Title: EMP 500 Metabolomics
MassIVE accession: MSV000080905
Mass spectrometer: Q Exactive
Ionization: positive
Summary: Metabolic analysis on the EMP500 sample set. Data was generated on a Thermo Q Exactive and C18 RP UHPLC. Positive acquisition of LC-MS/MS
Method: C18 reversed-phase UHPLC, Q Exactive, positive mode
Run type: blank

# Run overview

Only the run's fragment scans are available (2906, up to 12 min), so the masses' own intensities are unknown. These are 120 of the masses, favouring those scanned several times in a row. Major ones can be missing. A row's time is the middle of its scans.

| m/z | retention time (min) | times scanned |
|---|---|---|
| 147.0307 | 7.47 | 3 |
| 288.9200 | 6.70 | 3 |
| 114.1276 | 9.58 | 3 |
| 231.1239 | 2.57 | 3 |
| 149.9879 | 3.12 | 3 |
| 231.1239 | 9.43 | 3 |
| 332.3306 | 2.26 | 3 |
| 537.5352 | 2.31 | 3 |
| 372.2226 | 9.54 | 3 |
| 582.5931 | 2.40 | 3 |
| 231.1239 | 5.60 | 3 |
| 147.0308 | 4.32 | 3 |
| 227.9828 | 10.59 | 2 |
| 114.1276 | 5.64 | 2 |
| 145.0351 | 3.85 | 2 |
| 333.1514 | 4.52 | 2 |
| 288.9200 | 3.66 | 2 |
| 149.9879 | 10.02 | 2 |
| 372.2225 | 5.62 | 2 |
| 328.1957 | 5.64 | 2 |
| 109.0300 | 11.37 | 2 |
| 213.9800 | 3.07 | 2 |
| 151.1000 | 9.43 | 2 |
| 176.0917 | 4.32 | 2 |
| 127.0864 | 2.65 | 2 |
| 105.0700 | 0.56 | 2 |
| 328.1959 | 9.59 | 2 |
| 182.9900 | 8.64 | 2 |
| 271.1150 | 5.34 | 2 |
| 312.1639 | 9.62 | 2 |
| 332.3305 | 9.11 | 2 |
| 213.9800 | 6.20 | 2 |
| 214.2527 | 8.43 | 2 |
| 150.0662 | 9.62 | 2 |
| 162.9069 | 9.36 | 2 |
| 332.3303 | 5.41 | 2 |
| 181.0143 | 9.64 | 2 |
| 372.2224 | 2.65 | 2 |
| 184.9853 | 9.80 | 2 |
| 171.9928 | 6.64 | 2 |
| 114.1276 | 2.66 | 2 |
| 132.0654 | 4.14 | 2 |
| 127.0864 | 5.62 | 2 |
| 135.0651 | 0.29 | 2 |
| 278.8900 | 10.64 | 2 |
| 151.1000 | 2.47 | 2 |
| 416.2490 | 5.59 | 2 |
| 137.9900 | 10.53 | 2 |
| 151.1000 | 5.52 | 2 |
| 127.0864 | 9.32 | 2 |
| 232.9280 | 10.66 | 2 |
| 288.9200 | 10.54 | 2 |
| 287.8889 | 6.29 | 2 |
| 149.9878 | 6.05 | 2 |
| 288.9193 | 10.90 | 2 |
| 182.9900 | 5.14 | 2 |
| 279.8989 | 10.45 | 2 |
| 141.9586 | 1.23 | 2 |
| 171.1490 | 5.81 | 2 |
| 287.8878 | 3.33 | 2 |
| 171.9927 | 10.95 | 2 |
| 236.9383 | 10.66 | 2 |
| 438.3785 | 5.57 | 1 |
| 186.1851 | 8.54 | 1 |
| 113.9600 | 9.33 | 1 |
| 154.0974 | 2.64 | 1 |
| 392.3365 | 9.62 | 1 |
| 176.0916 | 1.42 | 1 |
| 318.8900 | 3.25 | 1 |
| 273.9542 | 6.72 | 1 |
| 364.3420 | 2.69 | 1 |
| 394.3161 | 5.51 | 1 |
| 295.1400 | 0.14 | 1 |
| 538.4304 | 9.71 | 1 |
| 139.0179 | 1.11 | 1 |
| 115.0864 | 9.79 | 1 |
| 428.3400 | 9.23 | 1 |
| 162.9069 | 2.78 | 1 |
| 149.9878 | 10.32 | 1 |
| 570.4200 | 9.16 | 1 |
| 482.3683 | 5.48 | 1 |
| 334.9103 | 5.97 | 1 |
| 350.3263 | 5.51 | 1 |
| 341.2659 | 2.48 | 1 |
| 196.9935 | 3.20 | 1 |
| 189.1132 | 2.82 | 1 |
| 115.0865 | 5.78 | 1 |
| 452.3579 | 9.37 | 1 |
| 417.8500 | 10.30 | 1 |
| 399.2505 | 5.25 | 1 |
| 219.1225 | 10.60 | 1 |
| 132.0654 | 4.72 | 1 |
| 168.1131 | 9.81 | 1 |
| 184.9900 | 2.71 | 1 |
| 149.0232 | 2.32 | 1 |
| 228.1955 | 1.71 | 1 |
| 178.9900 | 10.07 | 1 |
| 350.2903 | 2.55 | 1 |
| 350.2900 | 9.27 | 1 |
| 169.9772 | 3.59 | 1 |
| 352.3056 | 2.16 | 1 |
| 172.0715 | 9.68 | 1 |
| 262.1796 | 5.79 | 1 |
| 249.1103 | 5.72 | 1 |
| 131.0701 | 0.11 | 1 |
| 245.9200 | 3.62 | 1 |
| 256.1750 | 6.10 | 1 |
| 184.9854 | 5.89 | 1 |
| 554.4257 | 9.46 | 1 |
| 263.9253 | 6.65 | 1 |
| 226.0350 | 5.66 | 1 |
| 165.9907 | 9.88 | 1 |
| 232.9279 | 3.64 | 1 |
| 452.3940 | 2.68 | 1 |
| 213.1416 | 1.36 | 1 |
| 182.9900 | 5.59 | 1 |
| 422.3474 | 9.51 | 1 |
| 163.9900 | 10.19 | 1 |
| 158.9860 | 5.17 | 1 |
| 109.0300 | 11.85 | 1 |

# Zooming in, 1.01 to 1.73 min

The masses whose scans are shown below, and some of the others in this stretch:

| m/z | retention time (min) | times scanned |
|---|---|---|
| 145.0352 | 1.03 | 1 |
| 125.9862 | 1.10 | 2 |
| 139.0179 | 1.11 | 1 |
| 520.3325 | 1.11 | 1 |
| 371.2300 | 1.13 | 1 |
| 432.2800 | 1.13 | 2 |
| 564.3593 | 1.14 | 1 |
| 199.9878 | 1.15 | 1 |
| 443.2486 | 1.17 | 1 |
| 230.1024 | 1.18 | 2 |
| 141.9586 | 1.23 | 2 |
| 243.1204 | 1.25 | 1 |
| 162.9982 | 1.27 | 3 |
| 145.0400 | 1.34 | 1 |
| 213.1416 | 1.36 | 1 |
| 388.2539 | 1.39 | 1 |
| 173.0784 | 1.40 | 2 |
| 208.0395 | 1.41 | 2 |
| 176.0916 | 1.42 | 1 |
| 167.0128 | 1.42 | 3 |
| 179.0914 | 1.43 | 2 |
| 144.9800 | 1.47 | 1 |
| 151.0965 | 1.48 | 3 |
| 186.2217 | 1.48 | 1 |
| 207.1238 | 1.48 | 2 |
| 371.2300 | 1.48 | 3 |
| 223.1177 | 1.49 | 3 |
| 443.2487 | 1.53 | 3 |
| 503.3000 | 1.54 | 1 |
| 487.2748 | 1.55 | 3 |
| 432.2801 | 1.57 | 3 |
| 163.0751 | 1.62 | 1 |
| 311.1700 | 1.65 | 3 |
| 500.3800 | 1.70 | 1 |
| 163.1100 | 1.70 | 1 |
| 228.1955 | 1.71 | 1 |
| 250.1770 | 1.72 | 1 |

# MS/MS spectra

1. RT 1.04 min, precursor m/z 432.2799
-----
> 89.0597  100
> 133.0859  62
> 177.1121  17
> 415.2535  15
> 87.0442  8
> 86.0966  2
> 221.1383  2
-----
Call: [M+NH4]+ of C18H38O10, probably Nonaethylene glycol, OCCOCCOCCOCCOCCOCCOCCOCCOCCO.
Structure candidates for C18H38O10 [M+NH4]+, most likely first: 88% Nonaethylene glycol, OCCOCCOCCOCCOCCOCCOCCOCCOCCO | 12% something else
Peaks: 415.2535 C18H39O10+ (loss of NH3) | 177.1121 C8H17O4+ | 89.0597 C4H9O2+ | 87.0442 C4H7O2+

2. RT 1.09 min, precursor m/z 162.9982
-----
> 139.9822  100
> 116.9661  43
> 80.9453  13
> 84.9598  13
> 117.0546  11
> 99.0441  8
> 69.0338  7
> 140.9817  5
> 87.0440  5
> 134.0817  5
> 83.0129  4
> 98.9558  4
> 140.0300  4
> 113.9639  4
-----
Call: Likely inorganic or metal-containing ion. This scan alone may not settle the call.

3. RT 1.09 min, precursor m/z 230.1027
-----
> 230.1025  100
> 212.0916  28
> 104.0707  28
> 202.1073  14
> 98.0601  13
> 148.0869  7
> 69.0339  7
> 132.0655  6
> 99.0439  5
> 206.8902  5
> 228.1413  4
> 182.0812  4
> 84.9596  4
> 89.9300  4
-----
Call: Tentative composition C10H16NO5+.
Peaks: 230.1025 C10H16NO5+ (precursor) | 212.0916 C10H14NO4+ (loss of H2O) | 202.1073 C9H16NO4+ (loss of CO) | 182.0812 C9H12NO3+ (loss of CH4O2) | 132.0655 C5H10NO3+ (loss of C5H6O2) | 104.0707 C4H10NO2+ | 99.0439 C5H7O2+ | 98.0601 C5H8NO+ | 69.0339 C4H5O+

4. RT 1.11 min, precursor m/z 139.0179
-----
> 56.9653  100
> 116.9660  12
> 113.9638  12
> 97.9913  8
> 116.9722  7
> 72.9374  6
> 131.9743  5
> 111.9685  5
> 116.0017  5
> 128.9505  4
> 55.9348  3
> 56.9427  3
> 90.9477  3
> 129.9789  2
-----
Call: Likely inorganic or metal-containing ion.

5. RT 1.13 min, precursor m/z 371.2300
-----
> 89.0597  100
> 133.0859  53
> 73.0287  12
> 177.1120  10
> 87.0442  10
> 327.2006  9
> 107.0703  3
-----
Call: By mass alone: 89.0597 C4H9O2+, 87.0442 C4H7O2+, 73.0287 C3H5O2+.

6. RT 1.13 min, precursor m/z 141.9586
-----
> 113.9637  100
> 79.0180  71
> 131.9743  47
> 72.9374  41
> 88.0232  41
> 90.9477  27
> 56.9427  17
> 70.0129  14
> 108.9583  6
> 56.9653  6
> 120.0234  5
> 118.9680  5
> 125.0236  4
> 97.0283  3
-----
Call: Likely inorganic or metal-containing ion.

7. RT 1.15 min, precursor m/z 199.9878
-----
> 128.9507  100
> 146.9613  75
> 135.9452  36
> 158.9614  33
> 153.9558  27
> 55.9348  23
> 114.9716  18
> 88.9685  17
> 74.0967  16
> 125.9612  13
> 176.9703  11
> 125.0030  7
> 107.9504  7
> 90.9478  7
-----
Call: Likely inorganic or metal-containing ion.

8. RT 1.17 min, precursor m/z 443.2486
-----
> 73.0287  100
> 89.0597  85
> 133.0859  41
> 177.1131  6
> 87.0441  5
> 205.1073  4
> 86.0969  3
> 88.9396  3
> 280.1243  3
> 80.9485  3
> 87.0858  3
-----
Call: Likely formula C19H38O11 ([M+H]+, ion C19H39O11+).
Structure candidates for C19H38O11 [M+H]+, most likely first: 17% O=COCCOCCOCCOCCOCCOCCOCCOCCOCCO (in silico) | 5% O=C(O)CCOCCOCCOCCOCCOCCOCCOCCOCCO | 78% something else
Peaks: 89.0597 C4H9O2+ | 87.0441 C4H7O2+ | 73.0287 C3H5O2+

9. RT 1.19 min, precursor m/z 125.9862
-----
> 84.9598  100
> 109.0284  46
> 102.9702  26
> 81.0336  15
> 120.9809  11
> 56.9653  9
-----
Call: Reads as calcium adduct ion (CaC3H4NO2+).

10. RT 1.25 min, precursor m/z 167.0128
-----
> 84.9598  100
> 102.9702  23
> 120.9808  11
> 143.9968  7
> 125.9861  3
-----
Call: Likely inorganic or metal-containing ion.

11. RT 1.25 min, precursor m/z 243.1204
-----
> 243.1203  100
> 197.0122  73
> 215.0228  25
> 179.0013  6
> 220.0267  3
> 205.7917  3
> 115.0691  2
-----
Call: Tentative composition C10H20NaO5+. Another ion of the same compound would help confirm this.

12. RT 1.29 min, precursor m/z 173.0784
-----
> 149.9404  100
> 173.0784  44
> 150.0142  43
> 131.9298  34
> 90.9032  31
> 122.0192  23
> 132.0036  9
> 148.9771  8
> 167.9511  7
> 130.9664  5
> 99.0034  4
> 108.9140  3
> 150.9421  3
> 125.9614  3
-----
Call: Tentative composition C6H14NaO4+. This scan alone may not settle the call. Much of the strong signal is not assigned to this ion.

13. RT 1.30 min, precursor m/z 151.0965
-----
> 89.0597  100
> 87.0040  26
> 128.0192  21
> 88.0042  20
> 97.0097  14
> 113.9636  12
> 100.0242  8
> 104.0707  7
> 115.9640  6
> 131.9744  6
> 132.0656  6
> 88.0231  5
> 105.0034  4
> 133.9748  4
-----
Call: Tentatively Triethylene glycol, OCCOCCOCCO or a related isomer (C6H14O4, [M+H]+).
Structure candidates for C6H14O4 [M+H]+, most likely first: 41% Triethylene glycol, OCCOCCOCCO | 59% something else
Peaks: 89.0597 C4H9O2+ (loss of C2H6O2)

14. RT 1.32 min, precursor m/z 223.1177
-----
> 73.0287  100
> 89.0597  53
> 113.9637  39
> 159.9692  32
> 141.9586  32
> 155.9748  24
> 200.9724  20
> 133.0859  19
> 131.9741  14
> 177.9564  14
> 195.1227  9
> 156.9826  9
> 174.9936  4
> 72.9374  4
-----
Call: [M+H]+ of C9H18O6, probably 2-[2-[2-(2-hydroxyethoxy)ethoxy]ethoxy]ethyl formate, O=COCCOCCOCCOCCO. Much of the strong signal is not assigned to this ion.

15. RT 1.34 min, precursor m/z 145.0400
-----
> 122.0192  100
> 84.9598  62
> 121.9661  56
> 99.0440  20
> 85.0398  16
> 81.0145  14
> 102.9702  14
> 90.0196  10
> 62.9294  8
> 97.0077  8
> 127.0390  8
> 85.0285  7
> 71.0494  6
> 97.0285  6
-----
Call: By mass alone: 71.0494 C4H7O+.

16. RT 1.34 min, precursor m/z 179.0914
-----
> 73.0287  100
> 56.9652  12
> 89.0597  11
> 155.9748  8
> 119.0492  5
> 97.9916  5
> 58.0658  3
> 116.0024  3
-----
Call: Tentative composition C7H15O5+.
Structure candidates for C7H14O5 [M+H]+, most likely first: 23% 2-[2-(2-hydroxyethoxy)ethoxy]ethyl formate, O=COCCOCCOCCO | 77% something else
Peaks: 89.0597 C4H9O2+ (loss of C3H6O3) | 73.0287 C3H5O2+

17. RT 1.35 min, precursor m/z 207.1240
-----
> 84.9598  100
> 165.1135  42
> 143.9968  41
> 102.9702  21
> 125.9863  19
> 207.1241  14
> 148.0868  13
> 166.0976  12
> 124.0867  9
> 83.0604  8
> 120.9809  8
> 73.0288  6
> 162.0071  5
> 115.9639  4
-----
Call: Tentative composition C10H15N4O+. The call may need more than this one scan. Much of the strong signal is not assigned to this ion.

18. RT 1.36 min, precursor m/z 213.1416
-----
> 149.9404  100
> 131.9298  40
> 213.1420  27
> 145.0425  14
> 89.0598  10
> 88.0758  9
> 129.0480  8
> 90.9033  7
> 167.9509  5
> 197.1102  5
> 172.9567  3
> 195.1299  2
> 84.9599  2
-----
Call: Unknown.

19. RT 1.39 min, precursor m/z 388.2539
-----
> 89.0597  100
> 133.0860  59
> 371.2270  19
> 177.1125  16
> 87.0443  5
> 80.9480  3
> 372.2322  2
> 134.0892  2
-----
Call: [M+NH4]+ of C16H34O9, probably Octaethylene glycol, OCCOCCOCCOCCOCCOCCOCCOCCO.
Structure candidates for C16H34O9 [M+NH4]+, most likely first: 90% Octaethylene glycol, OCCOCCOCCOCCOCCOCCOCCOCCO | 10% something else
Peaks: 371.2270 C16H35O9+ (loss of NH3) | 177.1125 C8H17O4+ | 89.0597 C4H9O2+ | 87.0443 C4H7O2+

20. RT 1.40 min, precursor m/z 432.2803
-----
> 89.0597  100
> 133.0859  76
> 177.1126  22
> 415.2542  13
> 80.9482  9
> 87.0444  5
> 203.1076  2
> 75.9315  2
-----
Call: [M+NH4]+ of C18H38O10, probably Nonaethylene glycol, OCCOCCOCCOCCOCCOCCOCCOCCOCCO.
Structure candidates for C18H38O10 [M+NH4]+, most likely first: 87% Nonaethylene glycol, OCCOCCOCCOCCOCCOCCOCCOCCOCCO | 13% something else
Peaks: 415.2542 C18H39O10+ (loss of NH3) | 177.1126 C8H17O4+ | 89.0597 C4H9O2+ | 87.0444 C4H7O2+

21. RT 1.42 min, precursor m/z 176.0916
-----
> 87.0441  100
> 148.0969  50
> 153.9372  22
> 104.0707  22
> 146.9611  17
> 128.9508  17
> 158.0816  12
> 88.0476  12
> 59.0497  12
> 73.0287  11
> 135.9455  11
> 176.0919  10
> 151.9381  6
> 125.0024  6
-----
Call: Tentative composition C7H14NO4+.
Peaks: 176.0919 C7H14NO4+ (precursor) | 158.0816 C7H12NO3+ (loss of H2O) | 148.0969 C6H14NO3+ (loss of CO) | 104.0707 C4H10NO2+ (loss of C3H4O2) | 87.0441 C4H7O2+ (loss of C3H7NO2) | 73.0287 C3H5O2+ | 59.0497 C3H7O+

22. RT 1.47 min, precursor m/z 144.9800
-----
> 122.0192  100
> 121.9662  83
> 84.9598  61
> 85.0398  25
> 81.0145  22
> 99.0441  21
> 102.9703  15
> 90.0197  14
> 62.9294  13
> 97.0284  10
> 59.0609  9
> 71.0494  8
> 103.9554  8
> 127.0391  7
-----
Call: Mass differences fit C2H2O to 102.9703, C2H4O2 to 84.9598.

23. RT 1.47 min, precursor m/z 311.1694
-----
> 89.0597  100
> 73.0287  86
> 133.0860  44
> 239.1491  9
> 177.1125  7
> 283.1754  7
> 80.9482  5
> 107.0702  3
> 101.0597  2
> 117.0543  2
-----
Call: [M+H]+ of C13H26O8, probably O=COCCOCCOCCOCCOCCOCCO. Class: Carboxylic acids and derivatives.
Structure candidates for C13H26O8 [M+H]+, most likely first: 71% O=COCCOCCOCCOCCOCCOCCO | 3% O=C(O)CCOCCOCCOCCOCCOCCO | 26% something else
Peaks: 283.1754 C12H27O7+ (loss of CO) | 239.1491 C10H23O6+ (loss of C3H4O2) | 177.1125 C8H17O4+ | 89.0597 C4H9O2+ | 73.0287 C3H5O2+

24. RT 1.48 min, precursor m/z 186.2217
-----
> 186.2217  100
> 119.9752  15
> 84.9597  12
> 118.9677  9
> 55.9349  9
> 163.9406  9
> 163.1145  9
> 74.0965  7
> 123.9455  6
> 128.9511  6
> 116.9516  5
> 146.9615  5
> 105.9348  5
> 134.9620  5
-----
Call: Tentative composition C12H28N+. This scan alone may not settle the call.

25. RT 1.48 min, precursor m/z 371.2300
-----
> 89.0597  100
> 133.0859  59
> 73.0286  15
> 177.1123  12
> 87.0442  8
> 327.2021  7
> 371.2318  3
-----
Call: By mass alone: 89.0597 C4H9O2+, 87.0442 C4H7O2+, 73.0286 C3H5O2+.

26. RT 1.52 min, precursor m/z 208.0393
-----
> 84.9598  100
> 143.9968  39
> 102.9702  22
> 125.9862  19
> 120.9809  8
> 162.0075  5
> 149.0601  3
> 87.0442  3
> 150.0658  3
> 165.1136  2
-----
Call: Reads as calcium adduct ion (CaC7H10N3O2+).

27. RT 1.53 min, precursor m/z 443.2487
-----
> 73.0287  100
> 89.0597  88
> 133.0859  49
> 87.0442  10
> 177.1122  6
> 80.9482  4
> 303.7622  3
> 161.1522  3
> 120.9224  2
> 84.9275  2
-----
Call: Likely formula C19H38O11 ([M+H]+, ion C19H39O11+).
Structure candidates for C19H38O11 [M+H]+, most likely first: 17% O=COCCOCCOCCOCCOCCOCCOCCOCCOCCO (in silico) | 5% O=C(O)CCOCCOCCOCCOCCOCCOCCOCCOCCO | 78% something else
Peaks: 177.1122 C8H17O4+ | 89.0597 C4H9O2+ | 87.0442 C4H7O2+ | 73.0287 C3H5O2+

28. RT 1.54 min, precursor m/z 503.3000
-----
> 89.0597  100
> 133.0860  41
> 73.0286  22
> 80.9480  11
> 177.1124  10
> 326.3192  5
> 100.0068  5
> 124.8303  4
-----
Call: By mass alone: 89.0597 C4H9O2+, 73.0286 C3H5O2+. Candidate ion formulas, none certain: C29H43O7+ 0.38.

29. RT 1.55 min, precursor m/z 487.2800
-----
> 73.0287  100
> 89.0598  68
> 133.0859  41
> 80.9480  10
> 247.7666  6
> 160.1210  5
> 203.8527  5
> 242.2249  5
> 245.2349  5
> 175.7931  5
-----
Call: By mass alone: 89.0598 C4H9O2+, 73.0287 C3H5O2+. Candidate ion formulas, none certain: C27H39N2O6+ 0.10.

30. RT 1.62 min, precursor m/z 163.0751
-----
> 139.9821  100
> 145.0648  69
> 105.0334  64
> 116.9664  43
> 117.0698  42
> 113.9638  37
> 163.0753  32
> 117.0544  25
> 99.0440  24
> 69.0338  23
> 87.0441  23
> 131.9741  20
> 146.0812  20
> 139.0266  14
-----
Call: Ion formula C10H11O2+; adduct and structure open. Possibly formed in the source.

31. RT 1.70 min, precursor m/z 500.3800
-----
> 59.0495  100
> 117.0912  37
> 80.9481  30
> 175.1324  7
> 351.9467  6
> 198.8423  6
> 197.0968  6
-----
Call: Tentatively PPG (8), CC(O)COC(C)COC(C)COC(C)COC(C)COC(C)COC(C)COC(C)CO (C24H50O9, [M+NH4]+). Class: Organooxygen compounds.
Structure candidates for C24H50O9 [M+NH4]+, most likely first: 69% PPG (8), CC(O)COC(C)COC(C)COC(C)COC(C)COC(C)COC(C)COC(C)CO | 6% CC(O)COC(C)COC(C)COC(C)COCC(C)OCC(C)OCC(C)OCC(C)O | 25% something else
Peaks: 197.0968 C14H13O+ | 175.1324 C9H19O3+ | 117.0912 C6H13O2+ | 59.0495 C3H7O+

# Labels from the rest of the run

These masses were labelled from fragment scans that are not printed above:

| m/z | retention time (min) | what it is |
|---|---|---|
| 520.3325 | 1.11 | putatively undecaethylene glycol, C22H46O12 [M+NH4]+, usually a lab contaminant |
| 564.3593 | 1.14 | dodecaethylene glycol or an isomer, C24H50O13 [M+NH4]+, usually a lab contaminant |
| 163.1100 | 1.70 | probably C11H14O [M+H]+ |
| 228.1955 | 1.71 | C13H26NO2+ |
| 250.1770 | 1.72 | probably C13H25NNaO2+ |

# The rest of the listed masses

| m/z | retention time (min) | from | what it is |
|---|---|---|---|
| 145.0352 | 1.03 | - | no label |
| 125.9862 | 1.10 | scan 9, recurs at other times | probably a calcium adduct ion (perhaps background, or a peak's tail) |
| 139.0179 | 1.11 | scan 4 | probably an inorganic or metal-containing ion |
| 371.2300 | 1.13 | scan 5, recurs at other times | no label (perhaps background, or a peak's tail) |
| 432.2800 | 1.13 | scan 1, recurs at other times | likely Nonaethylene glycol, C18H38O10 [M+NH4]+, usually a lab contaminant (perhaps background, or a peak's tail) |
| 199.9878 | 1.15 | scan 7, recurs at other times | probably an inorganic or metal-containing ion (perhaps background, or a peak's tail) |
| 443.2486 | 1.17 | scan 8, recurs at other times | probably C19H38O11 [M+H]+ (perhaps background, or a peak's tail) |
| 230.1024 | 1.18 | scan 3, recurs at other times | tentatively C10H16NO5+ (perhaps background, or a peak's tail) |
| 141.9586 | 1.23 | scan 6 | probably an inorganic or metal-containing ion |
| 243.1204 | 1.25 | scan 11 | tentatively C10H20NaO5+ |
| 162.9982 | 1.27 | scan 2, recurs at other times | probably an inorganic or metal-containing ion (perhaps background, or a peak's tail) |
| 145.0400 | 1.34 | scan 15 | no label |
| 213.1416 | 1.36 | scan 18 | no label |
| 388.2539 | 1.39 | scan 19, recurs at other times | likely Octaethylene glycol, C16H34O9 [M+NH4]+, usually a lab contaminant (perhaps background, or a peak's tail) |
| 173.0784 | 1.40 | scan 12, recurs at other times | tentatively C6H14NaO4+ (the spectrum may be mixed) (perhaps background, or a peak's tail) |
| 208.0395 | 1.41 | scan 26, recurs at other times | probably a calcium adduct ion (perhaps background, or a peak's tail) |
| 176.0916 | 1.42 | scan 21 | tentatively C7H14NO4+ |
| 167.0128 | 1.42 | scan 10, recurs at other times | probably an inorganic or metal-containing ion (perhaps background, or a peak's tail) |
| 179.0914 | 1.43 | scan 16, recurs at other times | tentatively C7H15O5+ (perhaps background, or a peak's tail) |
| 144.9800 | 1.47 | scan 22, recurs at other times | no label (perhaps background, or a peak's tail) |
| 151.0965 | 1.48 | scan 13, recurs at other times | tentatively Triethylene glycol or an isomer, C6H14O4 [M+H]+, usually a lab contaminant (perhaps background, or a peak's tail) |
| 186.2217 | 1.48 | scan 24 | tentatively C12H28N+ |
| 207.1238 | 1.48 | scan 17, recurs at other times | tentatively C10H15N4O+ (the spectrum may be mixed) (perhaps background, or a peak's tail) |
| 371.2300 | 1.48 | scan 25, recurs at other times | no label (perhaps background, or a peak's tail) |
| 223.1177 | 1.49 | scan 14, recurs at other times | likely 2-[2-[2-(2-hydroxyethoxy)ethoxy]ethoxy]ethyl formate, C9H18O6 [M+H]+ (the spectrum may be mixed), usually a lab contaminant (perhaps background, or a peak's tail) |
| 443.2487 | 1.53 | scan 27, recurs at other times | probably C19H38O11 [M+H]+ (perhaps background, or a peak's tail) |
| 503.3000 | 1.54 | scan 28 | no label |
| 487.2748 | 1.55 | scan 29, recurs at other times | no label (perhaps background, or a peak's tail) |
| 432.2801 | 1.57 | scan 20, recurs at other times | likely Nonaethylene glycol, C18H38O10 [M+NH4]+, usually a lab contaminant (perhaps background, or a peak's tail) |
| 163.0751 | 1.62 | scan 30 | probably C10H11O2+ |
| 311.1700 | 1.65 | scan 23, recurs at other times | likely O=COCCOCCOCCOCCOCCOCCO, C13H26O8 [M+H]+, usually a lab contaminant (perhaps background, or a peak's tail) |
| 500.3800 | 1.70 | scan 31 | tentatively PPG (8), C24H50O9 [M+NH4]+, usually a lab contaminant |